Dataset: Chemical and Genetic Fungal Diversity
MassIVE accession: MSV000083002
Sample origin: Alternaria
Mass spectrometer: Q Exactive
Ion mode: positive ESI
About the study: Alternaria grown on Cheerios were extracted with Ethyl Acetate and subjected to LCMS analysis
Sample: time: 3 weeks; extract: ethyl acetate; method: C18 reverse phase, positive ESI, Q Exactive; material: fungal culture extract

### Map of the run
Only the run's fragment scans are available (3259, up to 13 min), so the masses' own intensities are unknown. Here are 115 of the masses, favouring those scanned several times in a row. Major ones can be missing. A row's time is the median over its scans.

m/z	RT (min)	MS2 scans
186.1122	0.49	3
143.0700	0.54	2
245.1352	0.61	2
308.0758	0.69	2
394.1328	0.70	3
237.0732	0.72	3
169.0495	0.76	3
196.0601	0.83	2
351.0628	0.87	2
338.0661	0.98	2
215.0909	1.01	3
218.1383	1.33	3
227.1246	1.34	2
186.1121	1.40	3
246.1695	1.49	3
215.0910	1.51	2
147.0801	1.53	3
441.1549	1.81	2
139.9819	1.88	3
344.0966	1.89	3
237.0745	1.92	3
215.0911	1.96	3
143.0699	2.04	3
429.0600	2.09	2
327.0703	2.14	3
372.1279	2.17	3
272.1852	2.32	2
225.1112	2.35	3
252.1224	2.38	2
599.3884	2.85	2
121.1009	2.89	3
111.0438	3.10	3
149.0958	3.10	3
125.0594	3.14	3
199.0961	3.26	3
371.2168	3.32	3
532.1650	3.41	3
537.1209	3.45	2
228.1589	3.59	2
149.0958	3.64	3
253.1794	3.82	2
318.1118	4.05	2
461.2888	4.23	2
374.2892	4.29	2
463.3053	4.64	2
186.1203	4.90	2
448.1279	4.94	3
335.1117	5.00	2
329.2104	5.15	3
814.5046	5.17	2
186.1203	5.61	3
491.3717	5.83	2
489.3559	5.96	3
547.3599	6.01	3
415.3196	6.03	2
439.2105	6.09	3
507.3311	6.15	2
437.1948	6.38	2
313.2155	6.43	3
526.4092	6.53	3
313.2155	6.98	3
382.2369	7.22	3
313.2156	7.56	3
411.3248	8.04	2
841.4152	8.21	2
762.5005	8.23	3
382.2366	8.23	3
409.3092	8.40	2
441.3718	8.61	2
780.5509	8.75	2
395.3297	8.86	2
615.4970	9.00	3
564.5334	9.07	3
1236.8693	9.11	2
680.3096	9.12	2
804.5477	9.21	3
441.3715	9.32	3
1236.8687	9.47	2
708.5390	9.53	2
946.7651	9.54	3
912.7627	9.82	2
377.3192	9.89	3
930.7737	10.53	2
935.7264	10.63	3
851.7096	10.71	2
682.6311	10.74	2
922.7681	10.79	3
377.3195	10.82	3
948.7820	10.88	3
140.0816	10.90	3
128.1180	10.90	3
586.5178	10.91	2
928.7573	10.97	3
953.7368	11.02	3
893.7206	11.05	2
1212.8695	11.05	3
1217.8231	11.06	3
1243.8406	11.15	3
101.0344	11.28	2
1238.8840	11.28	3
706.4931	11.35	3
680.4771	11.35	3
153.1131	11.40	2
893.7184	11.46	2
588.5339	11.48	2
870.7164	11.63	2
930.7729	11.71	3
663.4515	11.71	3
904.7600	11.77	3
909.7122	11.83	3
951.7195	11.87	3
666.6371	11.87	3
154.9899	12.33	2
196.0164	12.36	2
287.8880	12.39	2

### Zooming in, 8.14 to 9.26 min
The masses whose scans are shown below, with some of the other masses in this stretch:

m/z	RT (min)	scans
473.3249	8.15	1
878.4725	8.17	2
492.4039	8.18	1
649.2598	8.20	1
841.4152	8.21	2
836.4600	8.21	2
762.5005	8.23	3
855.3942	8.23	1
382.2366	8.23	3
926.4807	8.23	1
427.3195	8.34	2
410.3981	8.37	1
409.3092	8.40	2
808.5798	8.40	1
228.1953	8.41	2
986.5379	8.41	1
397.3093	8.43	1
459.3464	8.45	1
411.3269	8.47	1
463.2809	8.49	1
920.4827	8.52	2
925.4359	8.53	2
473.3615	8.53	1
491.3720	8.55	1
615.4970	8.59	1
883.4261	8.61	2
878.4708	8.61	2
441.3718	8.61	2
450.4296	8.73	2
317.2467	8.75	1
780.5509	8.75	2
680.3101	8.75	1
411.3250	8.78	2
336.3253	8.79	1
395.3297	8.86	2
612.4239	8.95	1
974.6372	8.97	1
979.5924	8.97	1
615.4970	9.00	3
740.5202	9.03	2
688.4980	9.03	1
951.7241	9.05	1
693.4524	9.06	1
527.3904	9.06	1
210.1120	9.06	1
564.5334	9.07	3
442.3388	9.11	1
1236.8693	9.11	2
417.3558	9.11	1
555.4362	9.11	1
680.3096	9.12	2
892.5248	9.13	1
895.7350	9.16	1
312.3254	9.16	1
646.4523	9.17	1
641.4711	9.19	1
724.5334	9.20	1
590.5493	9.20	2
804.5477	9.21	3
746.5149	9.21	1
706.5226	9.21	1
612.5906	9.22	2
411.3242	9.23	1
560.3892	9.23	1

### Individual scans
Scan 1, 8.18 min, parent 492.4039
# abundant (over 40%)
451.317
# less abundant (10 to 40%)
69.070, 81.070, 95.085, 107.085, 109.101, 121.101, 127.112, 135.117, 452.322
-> Ion C30H54NO4+, likely [M+NH4]+ of C30H50O4; structure open. Estimated probability 0.91. Likely class: Prenol lipids.
Peak formulas, by exact mass:
69.070 C5H9+
81.070 C6H9+
95.085 C7H11+
107.085 C8H11+
109.101 C8H13+
127.112 C8H15O+
135.117 C10H15+

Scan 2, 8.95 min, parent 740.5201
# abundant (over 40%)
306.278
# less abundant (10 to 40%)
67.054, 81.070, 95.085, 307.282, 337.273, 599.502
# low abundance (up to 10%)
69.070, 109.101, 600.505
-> Ion C41H75NO8P+, likely [M+H]+ of C41H74NO8P; structure open. Estimated probability 0.99. Likely class: Glycerophospholipids.
Peak formulas, by exact mass:
67.054 C5H7+
69.070 C5H9+
81.070 C6H9+
95.085 C7H11+
109.101 C8H13+
306.278 C20H36NO+
337.273 C21H37O3+
599.502 C39H67O4+

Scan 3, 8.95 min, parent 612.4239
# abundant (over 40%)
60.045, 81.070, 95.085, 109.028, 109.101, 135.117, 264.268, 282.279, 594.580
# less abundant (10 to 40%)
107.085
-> Ion formula probably C37H58NO6+. Estimated probability 0.71.
Peak formulas, by exact mass:
60.045 C2H6NO+
81.070 C6H9+
95.085 C7H11+
107.085 C8H11+
109.028 C6H5O2+
109.101 C8H13+
135.117 C10H15+
264.268 C18H34N+
282.279 C18H36NO+

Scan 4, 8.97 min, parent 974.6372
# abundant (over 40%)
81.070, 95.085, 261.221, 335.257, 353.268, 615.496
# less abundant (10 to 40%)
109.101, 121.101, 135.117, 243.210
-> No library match. Formula: undetermined. By mass alone: 135.117 C10H15+, 109.101 C8H13+, 95.085 C7H11+, 81.070 C6H9+.

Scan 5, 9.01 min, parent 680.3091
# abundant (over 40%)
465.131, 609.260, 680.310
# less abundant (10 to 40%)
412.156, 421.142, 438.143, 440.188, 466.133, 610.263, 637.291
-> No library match. Formula: undetermined.

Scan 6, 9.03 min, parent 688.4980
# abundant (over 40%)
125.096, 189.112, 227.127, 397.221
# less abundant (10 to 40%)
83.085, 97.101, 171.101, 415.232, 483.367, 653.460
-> Ion formula probably C37H70NO10+.
Peak formulas, by exact mass:
83.085 C6H11+
97.101 C7H13+
125.096 C8H13O+
171.101 C9H15O3+
189.112 C9H17O4+
227.127 C12H19O4+
415.232 C21H35O8+
483.367 C28H51O6+
653.460 C37H65O9+ (loss of H2O + NH3)

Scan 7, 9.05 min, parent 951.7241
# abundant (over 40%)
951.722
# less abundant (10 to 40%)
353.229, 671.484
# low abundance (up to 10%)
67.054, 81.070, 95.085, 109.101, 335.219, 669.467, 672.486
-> Ion formula probably C57H100NaO9+.
Peak formulas, by exact mass:
67.054 C5H7+
81.070 C6H9+
95.085 C7H11+
109.101 C8H13+
335.219 C18H32NaO4+
353.229 C18H34NaO5+
669.467 C39H66NaO7+
671.484 C39H68NaO7+
951.722 precursor

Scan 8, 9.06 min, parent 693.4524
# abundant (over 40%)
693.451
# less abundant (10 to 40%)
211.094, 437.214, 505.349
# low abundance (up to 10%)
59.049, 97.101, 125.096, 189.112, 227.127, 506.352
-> Ion formula probably C37H66NaO10+.
Peak formulas, by exact mass:
59.049 C3H7O+
97.101 C7H13+
125.096 C8H13O+
189.112 C9H17O4+
211.094 C9H16NaO4+
227.127 C12H19O4+
437.214 C21H34NaO8+
505.349 C28H50NaO6+
693.451 precursor

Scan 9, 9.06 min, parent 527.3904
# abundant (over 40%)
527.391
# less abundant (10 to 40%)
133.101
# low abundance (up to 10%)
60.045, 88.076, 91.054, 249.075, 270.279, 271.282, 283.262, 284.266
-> Ion C28H56NaO7+, likely [M+Na]+ of C28H56O7; structure open. Estimated probability 0.72.
Peak formulas, by exact mass:
91.054 C7H7+
133.101 C10H13+
283.262 C18H35O2+
527.391 precursor
Possible structures for C28H56O7 [M+Na]+ (probability):
CCCCCCCCCCCCCCCC(=O)OCCOCCOCCOCCOCCOCC 0.34
CCCCCCCCCCCCCCCCCC(=O)OCCOCCOCCOCCOCCO 0.22
other 0.44

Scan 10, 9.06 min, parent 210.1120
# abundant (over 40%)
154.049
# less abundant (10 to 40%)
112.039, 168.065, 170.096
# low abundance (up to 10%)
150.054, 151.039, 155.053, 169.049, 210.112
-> Ion C11H16NO3+, likely [M+H]+ of C11H15NO3; structure open. Estimated probability 0.88.
Peak formulas, by exact mass:
112.039 C5H6NO2+ (loss of C6H10O)
154.049 C7H8NO3+ (loss of C4H8)
168.065 C8H10NO3+ (loss of C3H6)
210.112 precursor

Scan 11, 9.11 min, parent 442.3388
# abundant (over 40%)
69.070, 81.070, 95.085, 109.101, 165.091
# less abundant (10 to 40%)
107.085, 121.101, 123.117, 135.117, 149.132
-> Ion C29H45O3+, likely [M+H]+ of C29H44O3; structure open. Estimated probability 0.74. Likely class: Prenol lipids. What was isolated is the M+1 isotope of that ion.

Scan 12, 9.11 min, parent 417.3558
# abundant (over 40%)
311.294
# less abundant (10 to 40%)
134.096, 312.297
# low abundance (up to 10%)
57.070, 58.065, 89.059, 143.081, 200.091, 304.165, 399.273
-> Tentatively 2-[2-(2-hydroxyethoxy)ethoxy]ethyl octadecanoate, CCCCCCCCCCCCCCCCCC(=O)OCCOCCOCCO or a related isomer (C24H48O5, [M+H]+). Estimated probability 0.50. Likely class: Fatty Acyls.
Peak formulas, by exact mass:
311.294 C20H39O2+
Possible structures for C24H48O5 [M+H]+ (probability):
2-[2-(2-hydroxyethoxy)ethoxy]ethyl octadecanoate, CCCCCCCCCCCCCCCCCC(=O)OCCOCCOCCO 0.35
2-[2-(2-hydroxyethoxy)ethoxy]ethyl 16-methylheptadecanoate, CC(C)CCCCCCCCCCCCCCC(=O)OCCOCCOCCO 0.13
other 0.52

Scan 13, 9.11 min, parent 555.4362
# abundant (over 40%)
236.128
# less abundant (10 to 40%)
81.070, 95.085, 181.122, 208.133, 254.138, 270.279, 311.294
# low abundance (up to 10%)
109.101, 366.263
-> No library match. Ranked ion formulas (unconfirmed): C31H59N2O6+, score 0.52. The first would be C31H55NO6 as [M+NH4]+. Assuming C31H59N2O6+: peaks explained: 366.263 C21H36NO4+, 311.294 C20H39O2+, 270.279 C17H36NO+, 254.138 C13H20NO4+, 236.128 C13H18NO3+, 208.133 C12H18NO2+, 181.122 C11H17O2+, 109.101 C8H13+, 95.085 C7H11+, 81.070 C6H9+.

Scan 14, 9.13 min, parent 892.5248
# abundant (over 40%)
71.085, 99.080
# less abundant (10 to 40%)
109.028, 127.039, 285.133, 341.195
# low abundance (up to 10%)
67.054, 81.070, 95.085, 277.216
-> Ion formula probably C44H78NO17+. Estimated probability 0.62.
Peak formulas, by exact mass:
67.054 C5H7+
71.085 C5H11+
81.070 C6H9+
95.085 C7H11+
99.080 C6H11O+
109.028 C6H5O2+
127.039 C6H7O3+
277.216 C18H29O2+
285.133 C14H21O6+
341.195 C18H29O6+

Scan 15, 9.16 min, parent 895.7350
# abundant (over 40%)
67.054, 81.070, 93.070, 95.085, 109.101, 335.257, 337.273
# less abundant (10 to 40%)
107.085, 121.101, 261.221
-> Ion formula probably C55H100NaO7+.
Peak formulas, by exact mass:
67.054 C5H7+
81.070 C6H9+
93.070 C7H9+
95.085 C7H11+
107.085 C8H11+
109.101 C8H13+
261.221 C18H29O+
335.257 C21H35O3+
337.273 C21H37O3+

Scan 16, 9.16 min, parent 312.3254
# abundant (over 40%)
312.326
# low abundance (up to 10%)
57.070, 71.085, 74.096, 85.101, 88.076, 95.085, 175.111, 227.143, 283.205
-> Ion C20H42NO+, likely [M+H]+ of C20H41NO; structure open. Estimated probability 0.80.
Peak formulas, by exact mass:
57.070 C4H9+
71.085 C5H11+
74.096 C4H12N+
85.101 C6H13+
88.076 C4H10NO+
95.085 C7H11+
312.326 precursor

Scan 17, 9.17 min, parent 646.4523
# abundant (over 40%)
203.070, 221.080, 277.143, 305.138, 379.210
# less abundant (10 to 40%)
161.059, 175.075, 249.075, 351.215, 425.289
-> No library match. Formula: undetermined.

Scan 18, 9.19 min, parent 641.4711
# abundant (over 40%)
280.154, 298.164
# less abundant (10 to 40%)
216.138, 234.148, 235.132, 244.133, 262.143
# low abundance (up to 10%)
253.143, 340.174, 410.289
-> Ion formula probably C35H65N2O8+. Estimated probability 0.67.
Peak formulas, by exact mass:
216.138 C14H18NO+
234.148 C14H20NO2+
235.132 C14H19O3+
244.133 C15H18NO2+
253.143 C14H21O4+
262.143 C15H20NO3+
280.154 C15H22NO4+
298.164 C15H24NO5+
340.174 C17H26NO6+
410.289 C23H40NO5+

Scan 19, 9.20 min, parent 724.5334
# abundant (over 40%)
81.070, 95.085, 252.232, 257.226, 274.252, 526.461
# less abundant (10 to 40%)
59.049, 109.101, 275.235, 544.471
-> Probably HexCer 35:4;O3, C41H73NO9, as [M+H]+. Estimated probability 0.81.
Peak formulas, by exact mass:
59.049 C3H7O+
81.070 C6H9+
95.085 C7H11+
109.101 C8H13+
252.232 C16H30NO+
257.226 C19H29+
274.252 C19H32N+
526.461 C35H60NO2+
544.471 C35H62NO3+

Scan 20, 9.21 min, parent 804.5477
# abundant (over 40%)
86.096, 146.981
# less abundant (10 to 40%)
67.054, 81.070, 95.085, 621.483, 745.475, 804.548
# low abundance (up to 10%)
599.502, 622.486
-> Tentatively the lipid PC 36:4 (C44H80NO8P, [M+Na]+). Estimated probability 0.60.
Peak formulas, by exact mass:
67.054 C5H7+
81.070 C6H9+
86.096 C5H12N+
95.085 C7H11+
146.981 C2H5NaO4P+
599.502 C39H67O4+
745.475 C41H71NaO8P+ (loss of C3H9N)
804.548 precursor

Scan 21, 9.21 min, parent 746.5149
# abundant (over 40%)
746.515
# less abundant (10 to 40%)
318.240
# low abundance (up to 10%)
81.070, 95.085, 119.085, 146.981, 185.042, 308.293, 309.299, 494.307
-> Comes out with scan 19, and together they fit one molecule, C41H73NO9, as [M+H]+ there and [M+Na]+ here. Probably HexCer 35:4;O3, C41H73NO9, as [M+Na]+. Another ion of the same compound would help confirm this. Estimated probability 0.75.
Peak formulas, by exact mass:
81.070 C6H9+
95.085 C7H11+
119.085 C9H11+
185.042 C6H10NaO5+
308.293 C20H38NO+
318.240 C18H33NNaO2+
494.307 C25H45NNaO7+
746.515 precursor

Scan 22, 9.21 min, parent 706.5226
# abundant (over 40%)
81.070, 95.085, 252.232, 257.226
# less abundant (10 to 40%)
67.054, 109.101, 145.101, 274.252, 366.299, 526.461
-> Appears at about the same time as scan 19, and the two masses fit one molecule, C41H73NO9, as [M+H]+ there and [M+H-H2O]+ here. From this scan alone: Ion formula probably C39H73NNaO8+. This scan alone may not settle the call. Estimated probability 0.79.
Peak formulas, by exact mass:
67.054 C5H7+
81.070 C6H9+
95.085 C7H11+
109.101 C8H13+
145.101 C11H13+
252.232 C16H30NO+
257.226 C19H29+
274.252 C19H32N+
366.299 C22H40NO3+

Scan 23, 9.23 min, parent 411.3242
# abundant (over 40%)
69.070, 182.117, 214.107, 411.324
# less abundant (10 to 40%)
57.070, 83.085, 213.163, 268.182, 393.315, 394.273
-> Ion formula probably C28H43O2+. This scan alone may not settle the call. Estimated probability 0.83.
Peak formulas, by exact mass:
57.070 C4H9+
69.070 C5H9+
83.085 C6H11+
213.163 C16H21+
268.182 C19H24O+•
393.315 C28H41O+ (loss of H2O)
411.324 precursor

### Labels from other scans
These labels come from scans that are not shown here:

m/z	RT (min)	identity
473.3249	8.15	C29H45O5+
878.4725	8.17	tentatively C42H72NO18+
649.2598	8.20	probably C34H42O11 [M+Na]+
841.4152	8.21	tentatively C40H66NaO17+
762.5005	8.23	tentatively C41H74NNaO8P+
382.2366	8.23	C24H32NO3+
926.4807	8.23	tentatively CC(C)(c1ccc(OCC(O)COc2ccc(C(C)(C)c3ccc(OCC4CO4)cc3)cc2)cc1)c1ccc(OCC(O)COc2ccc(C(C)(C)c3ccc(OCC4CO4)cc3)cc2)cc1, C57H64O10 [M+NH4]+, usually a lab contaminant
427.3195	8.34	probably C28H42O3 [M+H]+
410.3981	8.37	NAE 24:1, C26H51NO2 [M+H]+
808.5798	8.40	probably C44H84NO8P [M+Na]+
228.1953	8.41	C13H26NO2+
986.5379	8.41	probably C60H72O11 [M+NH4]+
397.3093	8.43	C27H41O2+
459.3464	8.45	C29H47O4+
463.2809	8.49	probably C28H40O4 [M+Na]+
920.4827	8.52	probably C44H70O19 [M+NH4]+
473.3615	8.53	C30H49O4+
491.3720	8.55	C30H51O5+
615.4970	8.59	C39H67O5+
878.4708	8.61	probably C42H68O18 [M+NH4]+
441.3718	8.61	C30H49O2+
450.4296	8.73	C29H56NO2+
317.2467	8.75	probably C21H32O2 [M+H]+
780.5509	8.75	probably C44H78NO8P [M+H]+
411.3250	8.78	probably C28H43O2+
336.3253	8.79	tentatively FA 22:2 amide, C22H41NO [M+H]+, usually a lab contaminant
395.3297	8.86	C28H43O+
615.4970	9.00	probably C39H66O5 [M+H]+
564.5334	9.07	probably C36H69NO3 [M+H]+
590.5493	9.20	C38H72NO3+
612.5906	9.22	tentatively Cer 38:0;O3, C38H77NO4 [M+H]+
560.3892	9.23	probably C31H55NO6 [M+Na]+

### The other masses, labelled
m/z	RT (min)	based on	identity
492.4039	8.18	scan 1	probably C30H50O4 [M+NH4]+
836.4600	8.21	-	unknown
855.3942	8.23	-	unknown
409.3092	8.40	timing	probably [M+H-H2O]+ of the molecule that gives 427.3195 (C28H42O3)
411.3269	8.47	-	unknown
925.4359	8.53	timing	probably [M+Na]+ of the molecule that gives 920.4827 (C44H70O19)
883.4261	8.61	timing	probably [M+Na]+ of the molecule that gives 878.4708 (C42H68O18)
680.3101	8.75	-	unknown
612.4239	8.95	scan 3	tentatively C37H58NO6+
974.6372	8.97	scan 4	unknown
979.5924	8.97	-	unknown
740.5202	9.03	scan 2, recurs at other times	probably C41H74NO8P [M+H]+ (perhaps background, or a peak's tail)
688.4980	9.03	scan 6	tentatively C37H70NO10+
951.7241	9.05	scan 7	tentatively C57H100NaO9+
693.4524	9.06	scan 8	tentatively C37H66NaO10+
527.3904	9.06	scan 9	probably C28H56O7 [M+Na]+
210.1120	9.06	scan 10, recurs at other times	probably C11H15NO3 [M+H]+ (perhaps background, or a peak's tail)
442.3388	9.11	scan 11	perhaps an isotope peak of C29H45O3+
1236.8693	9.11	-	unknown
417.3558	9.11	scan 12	tentatively 2-[2-(2-hydroxyethoxy)ethoxy]ethyl octadecanoate or an isomer, C24H48O5 [M+H]+, usually a lab contaminant
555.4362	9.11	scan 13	unknown
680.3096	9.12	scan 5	unknown
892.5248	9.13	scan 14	tentatively C44H78NO17+
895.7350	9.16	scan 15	tentatively C55H100NaO7+
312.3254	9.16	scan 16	probably C20H41NO [M+H]+
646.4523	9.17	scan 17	unknown
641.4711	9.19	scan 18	tentatively C35H65N2O8+
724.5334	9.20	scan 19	likely HexCer 35:4;O3, C41H73NO9 [M+H]+
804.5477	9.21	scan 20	tentatively PC 36:4, C44H80NO8P [M+Na]+
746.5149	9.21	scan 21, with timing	probably [M+Na]+ of the molecule that gives 724.5334 (likely HexCer 35:4;O3)
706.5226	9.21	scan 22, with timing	tentatively C39H73NNaO8+, though it may just be [M+H-H2O]+ of the molecule that gives 724.5334 (likely HexCer 35:4;O3)
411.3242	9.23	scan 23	tentatively C28H43O2+

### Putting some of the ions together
- At 8.34 min, 2 masses probably come from one molecule, C28H42O3: 427.3195 [M+H]+ and 409.3092 [M+H-H2O]+.
- At 8.52 min, 2 masses probably come from one molecule, C44H70O19: 920.4827 [M+NH4]+ and 925.4359 [M+Na]+.
- At 8.61 min, 2 masses probably come from one molecule, C42H68O18: 878.4708 [M+NH4]+ and 883.4261 [M+Na]+.
- At 9.20 min, 2 masses probably come from one molecule, likely HexCer 35:4;O3 (C41H73NO9): 724.5334 [M+H]+ and 746.5149 [M+Na]+.